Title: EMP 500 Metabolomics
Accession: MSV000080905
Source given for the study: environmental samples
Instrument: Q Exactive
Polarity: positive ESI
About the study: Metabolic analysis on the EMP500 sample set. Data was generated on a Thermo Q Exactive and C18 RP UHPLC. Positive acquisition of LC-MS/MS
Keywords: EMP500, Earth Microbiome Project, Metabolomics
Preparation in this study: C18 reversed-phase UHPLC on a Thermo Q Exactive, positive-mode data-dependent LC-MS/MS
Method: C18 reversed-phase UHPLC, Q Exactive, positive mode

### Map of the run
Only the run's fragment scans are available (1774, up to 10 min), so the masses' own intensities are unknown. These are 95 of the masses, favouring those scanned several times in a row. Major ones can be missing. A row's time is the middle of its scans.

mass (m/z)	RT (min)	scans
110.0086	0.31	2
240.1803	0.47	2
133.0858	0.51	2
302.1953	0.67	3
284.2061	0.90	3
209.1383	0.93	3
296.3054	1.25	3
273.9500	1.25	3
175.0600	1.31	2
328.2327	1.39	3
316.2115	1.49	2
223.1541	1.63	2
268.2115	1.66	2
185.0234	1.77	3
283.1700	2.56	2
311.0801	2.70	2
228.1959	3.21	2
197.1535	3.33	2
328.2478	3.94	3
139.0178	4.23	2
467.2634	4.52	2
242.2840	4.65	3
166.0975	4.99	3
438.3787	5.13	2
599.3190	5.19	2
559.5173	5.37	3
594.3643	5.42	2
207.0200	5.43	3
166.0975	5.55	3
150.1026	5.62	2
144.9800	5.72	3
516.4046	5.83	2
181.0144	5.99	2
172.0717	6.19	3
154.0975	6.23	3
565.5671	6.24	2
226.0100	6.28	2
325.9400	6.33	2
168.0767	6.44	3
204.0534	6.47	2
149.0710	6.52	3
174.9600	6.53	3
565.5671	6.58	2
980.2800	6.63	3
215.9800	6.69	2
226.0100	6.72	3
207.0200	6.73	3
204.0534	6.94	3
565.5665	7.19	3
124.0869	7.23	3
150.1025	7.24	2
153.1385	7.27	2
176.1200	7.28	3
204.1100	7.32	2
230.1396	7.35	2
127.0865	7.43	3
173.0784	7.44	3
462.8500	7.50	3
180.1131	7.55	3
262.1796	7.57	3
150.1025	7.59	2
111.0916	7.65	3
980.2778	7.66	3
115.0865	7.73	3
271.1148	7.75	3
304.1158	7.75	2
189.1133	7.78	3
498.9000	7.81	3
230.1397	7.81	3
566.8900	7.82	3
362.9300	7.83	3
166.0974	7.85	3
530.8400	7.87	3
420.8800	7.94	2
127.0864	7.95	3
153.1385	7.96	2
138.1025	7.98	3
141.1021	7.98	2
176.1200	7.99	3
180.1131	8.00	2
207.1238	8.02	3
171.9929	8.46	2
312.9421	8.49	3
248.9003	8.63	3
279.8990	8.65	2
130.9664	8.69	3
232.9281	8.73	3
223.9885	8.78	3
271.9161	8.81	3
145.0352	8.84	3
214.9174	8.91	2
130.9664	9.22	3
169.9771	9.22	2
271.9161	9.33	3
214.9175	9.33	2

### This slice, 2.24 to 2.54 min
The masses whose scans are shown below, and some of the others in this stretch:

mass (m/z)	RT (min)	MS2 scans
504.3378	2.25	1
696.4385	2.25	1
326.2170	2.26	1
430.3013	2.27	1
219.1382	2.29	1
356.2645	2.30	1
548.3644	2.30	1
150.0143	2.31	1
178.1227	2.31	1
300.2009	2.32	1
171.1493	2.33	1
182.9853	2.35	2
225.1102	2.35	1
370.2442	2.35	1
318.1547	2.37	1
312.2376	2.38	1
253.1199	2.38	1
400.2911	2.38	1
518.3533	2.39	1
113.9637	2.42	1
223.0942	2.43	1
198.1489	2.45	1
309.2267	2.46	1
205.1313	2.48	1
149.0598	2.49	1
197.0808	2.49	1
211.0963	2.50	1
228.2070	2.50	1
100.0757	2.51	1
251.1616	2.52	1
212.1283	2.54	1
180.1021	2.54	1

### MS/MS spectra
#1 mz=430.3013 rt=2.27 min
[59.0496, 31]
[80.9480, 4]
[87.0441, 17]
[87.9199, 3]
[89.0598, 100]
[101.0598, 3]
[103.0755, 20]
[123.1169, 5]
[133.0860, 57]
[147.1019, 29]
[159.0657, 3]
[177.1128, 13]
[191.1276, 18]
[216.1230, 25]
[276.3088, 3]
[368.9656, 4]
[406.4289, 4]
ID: The ion is C19H44NO9+. Class: Organooxygen compounds.
Fragment ions: 59.0496 C3H7O+; 87.0441 C4H7O2+; 89.0598 C4H9O2+; 103.0755 C5H11O2+; 123.1169 C9H15+; 133.0860 C6H13O3+; 147.1019 C7H15O3+; 177.1128 C8H17O4+; 191.1276 C9H19O4+; 216.1230 C10H18NO4+

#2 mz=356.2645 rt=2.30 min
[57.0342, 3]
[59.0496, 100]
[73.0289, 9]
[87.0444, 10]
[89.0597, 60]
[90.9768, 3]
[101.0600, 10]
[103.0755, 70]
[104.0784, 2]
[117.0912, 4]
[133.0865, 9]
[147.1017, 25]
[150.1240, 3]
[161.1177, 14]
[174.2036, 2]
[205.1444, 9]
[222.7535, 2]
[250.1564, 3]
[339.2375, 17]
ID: C16H38NO7+; most likely C16H34O7 as [M+NH4]+. No structure assigned.
Fragment ions: 59.0496 C3H7O+; 73.0289 C3H5O2+; 87.0444 C4H7O2+; 89.0597 C4H9O2+; 101.0600 C5H9O2+; 103.0755 C5H11O2+; 117.0912 C6H13O2+; 133.0865 C6H13O3+; 147.1017 C7H15O3+; 161.1177 C8H17O3+; 339.2375 C16H35O7+ (loss of NH3)

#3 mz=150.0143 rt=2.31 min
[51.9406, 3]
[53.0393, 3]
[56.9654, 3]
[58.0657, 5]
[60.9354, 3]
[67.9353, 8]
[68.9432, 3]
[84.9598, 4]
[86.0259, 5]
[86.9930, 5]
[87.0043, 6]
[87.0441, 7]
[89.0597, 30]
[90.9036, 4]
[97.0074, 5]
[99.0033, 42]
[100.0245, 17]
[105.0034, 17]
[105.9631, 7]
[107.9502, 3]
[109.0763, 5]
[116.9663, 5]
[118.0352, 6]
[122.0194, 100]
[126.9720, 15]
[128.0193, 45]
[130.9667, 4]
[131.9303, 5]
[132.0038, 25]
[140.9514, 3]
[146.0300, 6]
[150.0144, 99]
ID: Neutral losses: H2O to 132.0038, CO to 122.0194. Formula: undetermined. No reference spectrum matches.

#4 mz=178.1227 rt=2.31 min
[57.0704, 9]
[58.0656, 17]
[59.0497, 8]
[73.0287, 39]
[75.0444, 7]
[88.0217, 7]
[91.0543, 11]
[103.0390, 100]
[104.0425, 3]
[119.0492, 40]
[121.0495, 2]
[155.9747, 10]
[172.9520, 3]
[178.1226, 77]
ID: C11H16NO+; most likely C11H16NO as [M]+. No structure assigned.

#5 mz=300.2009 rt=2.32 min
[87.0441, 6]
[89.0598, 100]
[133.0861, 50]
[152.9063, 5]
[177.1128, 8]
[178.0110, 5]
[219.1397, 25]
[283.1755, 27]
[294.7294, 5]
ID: Hexaethylene glycol, OCCOCCOCCOCCOCCOCCO; C12H26O7, [M+NH4]+. No standard was run. Class: Organooxygen compounds.
Chance of each structure for C12H26O7 [M+NH4]+: Hexaethylene glycol, OCCOCCOCCOCCOCCOCCO: 0.92; not listed: 0.08
Fragment ions: 87.0441 C4H7O2+; 89.0598 C4H9O2+ from *CCOCCO; 133.0861 C6H13O3+ from *CCOCCOCCO; 283.1755 C12H27O7+ (loss of NH3)

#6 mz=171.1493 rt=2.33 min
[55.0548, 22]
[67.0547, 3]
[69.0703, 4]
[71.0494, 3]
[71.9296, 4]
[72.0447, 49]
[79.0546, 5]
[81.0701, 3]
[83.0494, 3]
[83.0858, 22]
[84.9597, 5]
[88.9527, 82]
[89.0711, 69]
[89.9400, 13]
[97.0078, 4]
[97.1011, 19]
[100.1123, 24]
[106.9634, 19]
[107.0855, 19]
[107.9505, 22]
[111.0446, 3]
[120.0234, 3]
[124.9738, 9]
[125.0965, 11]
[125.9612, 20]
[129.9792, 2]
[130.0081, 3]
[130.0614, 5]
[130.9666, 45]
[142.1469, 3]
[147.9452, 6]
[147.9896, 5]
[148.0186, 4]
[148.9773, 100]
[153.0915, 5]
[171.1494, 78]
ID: C9H19N2O+; most likely C9H18N2O as [M+H]+. No structure assigned.

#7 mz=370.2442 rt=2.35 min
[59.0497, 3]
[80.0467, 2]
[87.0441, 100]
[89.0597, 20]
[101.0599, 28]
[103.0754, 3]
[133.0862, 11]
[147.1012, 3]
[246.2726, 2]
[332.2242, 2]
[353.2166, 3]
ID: C16H36NO8+; most likely C16H32O8 as [M+NH4]+. No structure assigned.
Fragment ions: 87.0441 C4H7O2+; 89.0597 C4H9O2+; 101.0599 C5H9O2+; 133.0862 C6H13O3+

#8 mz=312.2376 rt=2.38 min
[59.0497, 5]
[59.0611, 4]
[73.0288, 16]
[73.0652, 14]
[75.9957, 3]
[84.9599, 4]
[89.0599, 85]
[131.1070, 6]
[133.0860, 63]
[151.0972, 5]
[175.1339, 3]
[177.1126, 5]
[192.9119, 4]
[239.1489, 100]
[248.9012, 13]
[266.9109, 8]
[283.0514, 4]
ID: Tentative composition C14H34NO6+.
Fragment ions: 59.0497 C3H7O+; 73.0288 C3H5O2+; 73.0652 C4H9O+; 89.0599 C4H9O2+; 131.1070 C7H15O2+; 133.0860 C6H13O3+; 151.0972 C6H15O4+; 239.1489 C10H23O6+ (loss of C4H11N)

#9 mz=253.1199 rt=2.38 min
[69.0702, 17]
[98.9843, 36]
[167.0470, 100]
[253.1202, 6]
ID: Tentative composition C10H22O5P+.
Chance of each structure for C10H21O5P [M+H]+: CC(C)(CO)COP1(=O)OCC(C)(C)CO1 (in silico): 0.14; CCC(OP1(=O)OCC(C)(C)CO1)C(C)O: 0.07; not listed: 0.79
Fragment ions: 69.0702 C5H9+; 98.9843 H4O4P+; 167.0470 C5H12O4P+ (loss of C5H10O); 253.1202 precursor

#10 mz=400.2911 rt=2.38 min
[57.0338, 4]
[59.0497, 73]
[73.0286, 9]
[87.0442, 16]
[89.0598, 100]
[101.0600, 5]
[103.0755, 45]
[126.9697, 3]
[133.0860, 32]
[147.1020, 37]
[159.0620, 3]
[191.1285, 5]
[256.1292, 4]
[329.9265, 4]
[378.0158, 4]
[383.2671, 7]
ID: C18H42NO8+; most likely C18H38O8 as [M+NH4]+. No structure assigned. Class: Organooxygen compounds.
Fragment ions: 57.0338 C3H5O+; 59.0497 C3H7O+; 73.0286 C3H5O2+; 87.0442 C4H7O2+; 89.0598 C4H9O2+; 101.0600 C5H9O2+; 103.0755 C5H11O2+; 133.0860 C6H13O3+; 147.1020 C7H15O3+; 191.1285 C9H19O4+

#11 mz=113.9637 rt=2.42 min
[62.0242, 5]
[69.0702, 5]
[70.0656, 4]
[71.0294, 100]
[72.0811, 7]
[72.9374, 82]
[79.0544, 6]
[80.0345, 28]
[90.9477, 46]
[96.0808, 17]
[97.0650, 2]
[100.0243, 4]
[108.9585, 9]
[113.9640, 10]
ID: Likely iron adduct ion: FeC2H4NO+. This scan alone may not settle the call.

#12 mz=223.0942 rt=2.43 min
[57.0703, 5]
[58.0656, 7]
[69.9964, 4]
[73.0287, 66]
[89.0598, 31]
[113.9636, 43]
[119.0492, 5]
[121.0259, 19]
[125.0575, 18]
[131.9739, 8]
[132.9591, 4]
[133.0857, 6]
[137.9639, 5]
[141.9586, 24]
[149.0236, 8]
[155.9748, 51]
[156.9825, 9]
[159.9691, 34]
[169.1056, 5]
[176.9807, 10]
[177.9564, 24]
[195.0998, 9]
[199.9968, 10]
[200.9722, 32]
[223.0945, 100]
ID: Tentative composition C10H16NaO4+. This scan alone may not settle the call.

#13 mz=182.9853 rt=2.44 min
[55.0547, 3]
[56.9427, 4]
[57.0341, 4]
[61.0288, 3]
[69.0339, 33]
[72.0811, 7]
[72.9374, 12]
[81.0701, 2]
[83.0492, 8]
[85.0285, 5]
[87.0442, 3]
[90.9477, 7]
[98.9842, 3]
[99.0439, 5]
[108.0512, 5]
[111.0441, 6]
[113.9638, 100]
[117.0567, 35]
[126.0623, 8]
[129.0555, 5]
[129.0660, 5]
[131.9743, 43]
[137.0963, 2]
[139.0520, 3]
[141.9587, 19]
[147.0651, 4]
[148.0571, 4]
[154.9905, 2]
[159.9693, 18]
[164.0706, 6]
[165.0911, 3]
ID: Reads as inorganic or metal-containing ion. This scan alone may not settle the call.

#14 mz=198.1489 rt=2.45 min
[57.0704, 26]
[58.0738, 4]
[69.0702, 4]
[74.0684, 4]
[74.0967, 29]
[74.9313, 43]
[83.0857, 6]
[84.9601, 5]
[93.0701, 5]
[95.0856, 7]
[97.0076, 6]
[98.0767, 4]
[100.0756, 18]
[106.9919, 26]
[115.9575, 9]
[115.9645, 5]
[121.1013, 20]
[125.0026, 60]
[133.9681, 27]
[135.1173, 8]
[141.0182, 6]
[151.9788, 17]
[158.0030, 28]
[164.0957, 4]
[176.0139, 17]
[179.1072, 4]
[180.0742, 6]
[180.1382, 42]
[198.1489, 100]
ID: Tentative composition C11H20NO2+.

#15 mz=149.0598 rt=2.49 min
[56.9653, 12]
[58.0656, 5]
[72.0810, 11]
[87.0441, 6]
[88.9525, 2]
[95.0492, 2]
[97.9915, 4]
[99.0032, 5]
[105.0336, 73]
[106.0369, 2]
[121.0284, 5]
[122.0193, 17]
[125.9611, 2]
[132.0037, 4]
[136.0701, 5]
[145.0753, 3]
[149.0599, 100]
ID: C9H9O2+; most likely C9H8O2 as [M+H]+. No structure assigned.
Chance of each structure for C9H8O2 [M+H]+: Cinnamic acid, O=C(O)C=Cc1ccccc1: 0.32; Vinyl benzoate, C=COC(=O)c1ccccc1: 0.20; not listed: 0.48
Fragment ions: 105.0336 C7H5O+ (loss of C2H4O); 121.0284 C7H5O2+ (loss of C2H4); 149.0599 precursor

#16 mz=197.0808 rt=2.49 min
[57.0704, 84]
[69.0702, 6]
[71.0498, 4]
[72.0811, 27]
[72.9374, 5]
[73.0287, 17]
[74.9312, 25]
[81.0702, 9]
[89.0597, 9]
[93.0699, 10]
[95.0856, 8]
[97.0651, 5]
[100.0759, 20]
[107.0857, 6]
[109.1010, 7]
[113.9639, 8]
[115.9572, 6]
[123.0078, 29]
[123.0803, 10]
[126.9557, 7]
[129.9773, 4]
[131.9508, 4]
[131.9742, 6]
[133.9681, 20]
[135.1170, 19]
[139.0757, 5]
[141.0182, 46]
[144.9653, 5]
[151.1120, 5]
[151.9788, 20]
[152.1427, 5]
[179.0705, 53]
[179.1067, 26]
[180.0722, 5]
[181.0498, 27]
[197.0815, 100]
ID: The ion is C10H13O4+.
Fragment ions: 57.0704 C4H9+; 69.0702 C5H9+; 71.0498 C4H7O+; 73.0287 C3H5O2+; 81.0702 C6H9+; 89.0597 C4H9O2+; 93.0699 C7H9+; 95.0856 C7H11+; 97.0651 C6H9O+; 107.0857 C8H11+ (loss of C2H2O4); 109.1010 C8H13+ (loss of C2O4); 123.0803 C8H11O+ (loss of C2H2O3); 139.0757 C8H11O2+ (loss of C2H2O2); 141.0182 C6H5O4+ (loss of C4H8); 179.0705 C10H11O3+ (loss of H2O); 181.0498 C9H9O4+ (loss of CH4); 197.0815 precursor

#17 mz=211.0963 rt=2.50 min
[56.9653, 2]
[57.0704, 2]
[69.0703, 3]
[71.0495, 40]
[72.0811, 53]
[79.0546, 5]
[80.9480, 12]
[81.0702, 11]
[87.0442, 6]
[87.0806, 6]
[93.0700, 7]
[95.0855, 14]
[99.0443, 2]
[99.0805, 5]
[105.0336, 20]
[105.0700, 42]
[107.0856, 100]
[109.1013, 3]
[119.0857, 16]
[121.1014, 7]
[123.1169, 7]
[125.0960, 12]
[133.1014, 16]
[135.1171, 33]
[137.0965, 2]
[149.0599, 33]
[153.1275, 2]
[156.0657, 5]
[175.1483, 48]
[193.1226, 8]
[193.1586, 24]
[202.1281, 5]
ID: C11H15O4+; most likely C11H14O4 as [M+H]+. No structure assigned.
Fragment ions: 71.0495 C4H7O+; 79.0546 C6H7+; 81.0702 C6H9+; 87.0442 C4H7O2+; 87.0806 C5H11O+; 93.0700 C7H9+; 95.0855 C7H11+; 99.0805 C6H11O+; 105.0336 C7H5O+; 105.0700 C8H9+; 107.0856 C8H11+; 119.0857 C9H11+ (loss of C2H4O4); 121.1014 C9H13+ (loss of C2H2O4); 123.1169 C9H15+ (loss of C2O4); 125.0960 C8H13O+ (loss of C3H2O3); 133.1014 C10H13+ (loss of CH2O4); 149.0599 C9H9O2+ (loss of C2H6O2)

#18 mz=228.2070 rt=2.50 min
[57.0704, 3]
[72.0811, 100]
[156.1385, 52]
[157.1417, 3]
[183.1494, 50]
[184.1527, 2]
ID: The ion is C12H26N3O+.
Fragment ions: 72.0811 C4H10N+; 156.1385 C9H18NO+ (loss of C3H8N2); 183.1494 C10H19N2O+ (loss of C2H7N)

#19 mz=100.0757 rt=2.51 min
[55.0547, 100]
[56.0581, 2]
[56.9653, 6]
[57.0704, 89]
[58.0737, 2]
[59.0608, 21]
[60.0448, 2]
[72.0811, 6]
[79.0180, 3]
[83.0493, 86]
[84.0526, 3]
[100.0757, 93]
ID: The ion is C5H10NO+.
Fragment ions: 55.0547 C4H7+ (loss of CH3NO); 57.0704 C4H9+ (loss of HNCO); 72.0811 C4H10N+ (loss of CO); 83.0493 C5H7O+ (loss of NH3); 100.0757 precursor

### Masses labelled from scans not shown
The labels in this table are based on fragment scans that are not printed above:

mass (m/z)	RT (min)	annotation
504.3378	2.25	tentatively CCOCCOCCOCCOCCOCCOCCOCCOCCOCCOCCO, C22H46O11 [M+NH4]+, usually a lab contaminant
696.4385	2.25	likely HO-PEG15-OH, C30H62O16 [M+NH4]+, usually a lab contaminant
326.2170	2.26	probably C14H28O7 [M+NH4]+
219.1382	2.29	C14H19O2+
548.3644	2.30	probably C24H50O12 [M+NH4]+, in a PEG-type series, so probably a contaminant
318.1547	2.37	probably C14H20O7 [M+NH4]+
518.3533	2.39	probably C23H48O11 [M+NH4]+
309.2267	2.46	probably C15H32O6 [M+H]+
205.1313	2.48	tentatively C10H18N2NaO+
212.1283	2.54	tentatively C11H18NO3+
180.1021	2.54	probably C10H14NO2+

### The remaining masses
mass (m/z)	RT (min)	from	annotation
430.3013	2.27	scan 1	C19H44NO9+, in a PEG-type series, so probably a contaminant
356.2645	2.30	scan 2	probably C16H34O7 [M+NH4]+
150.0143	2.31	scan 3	not assigned
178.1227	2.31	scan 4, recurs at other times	probably C11H16NO [M]+ (perhaps background, or a peak's tail)
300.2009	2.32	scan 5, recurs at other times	Hexaethylene glycol, C12H26O7 [M+NH4]+, usually a lab contaminant (perhaps background, or a peak's tail)
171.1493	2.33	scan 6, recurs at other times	probably C9H18N2O [M+H]+ (perhaps background, or a peak's tail)
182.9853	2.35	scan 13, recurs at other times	probably an inorganic or metal-containing ion (perhaps background, or a peak's tail)
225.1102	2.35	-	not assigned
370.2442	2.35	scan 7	probably C16H32O8 [M+NH4]+
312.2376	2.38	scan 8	tentatively C14H34NO6+
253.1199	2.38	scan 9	tentatively C10H22O5P+
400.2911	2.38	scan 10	probably C18H38O8 [M+NH4]+
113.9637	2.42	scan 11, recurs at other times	probably an iron adduct ion (perhaps background, or a peak's tail)
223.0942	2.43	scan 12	tentatively C10H16NaO4+
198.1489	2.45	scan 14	tentatively C11H20NO2+
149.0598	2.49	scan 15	probably C9H8O2 [M+H]+
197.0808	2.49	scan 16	C10H13O4+
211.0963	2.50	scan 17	probably C11H14O4 [M+H]+
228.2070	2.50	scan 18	C12H26N3O+
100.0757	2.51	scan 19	C5H10NO+
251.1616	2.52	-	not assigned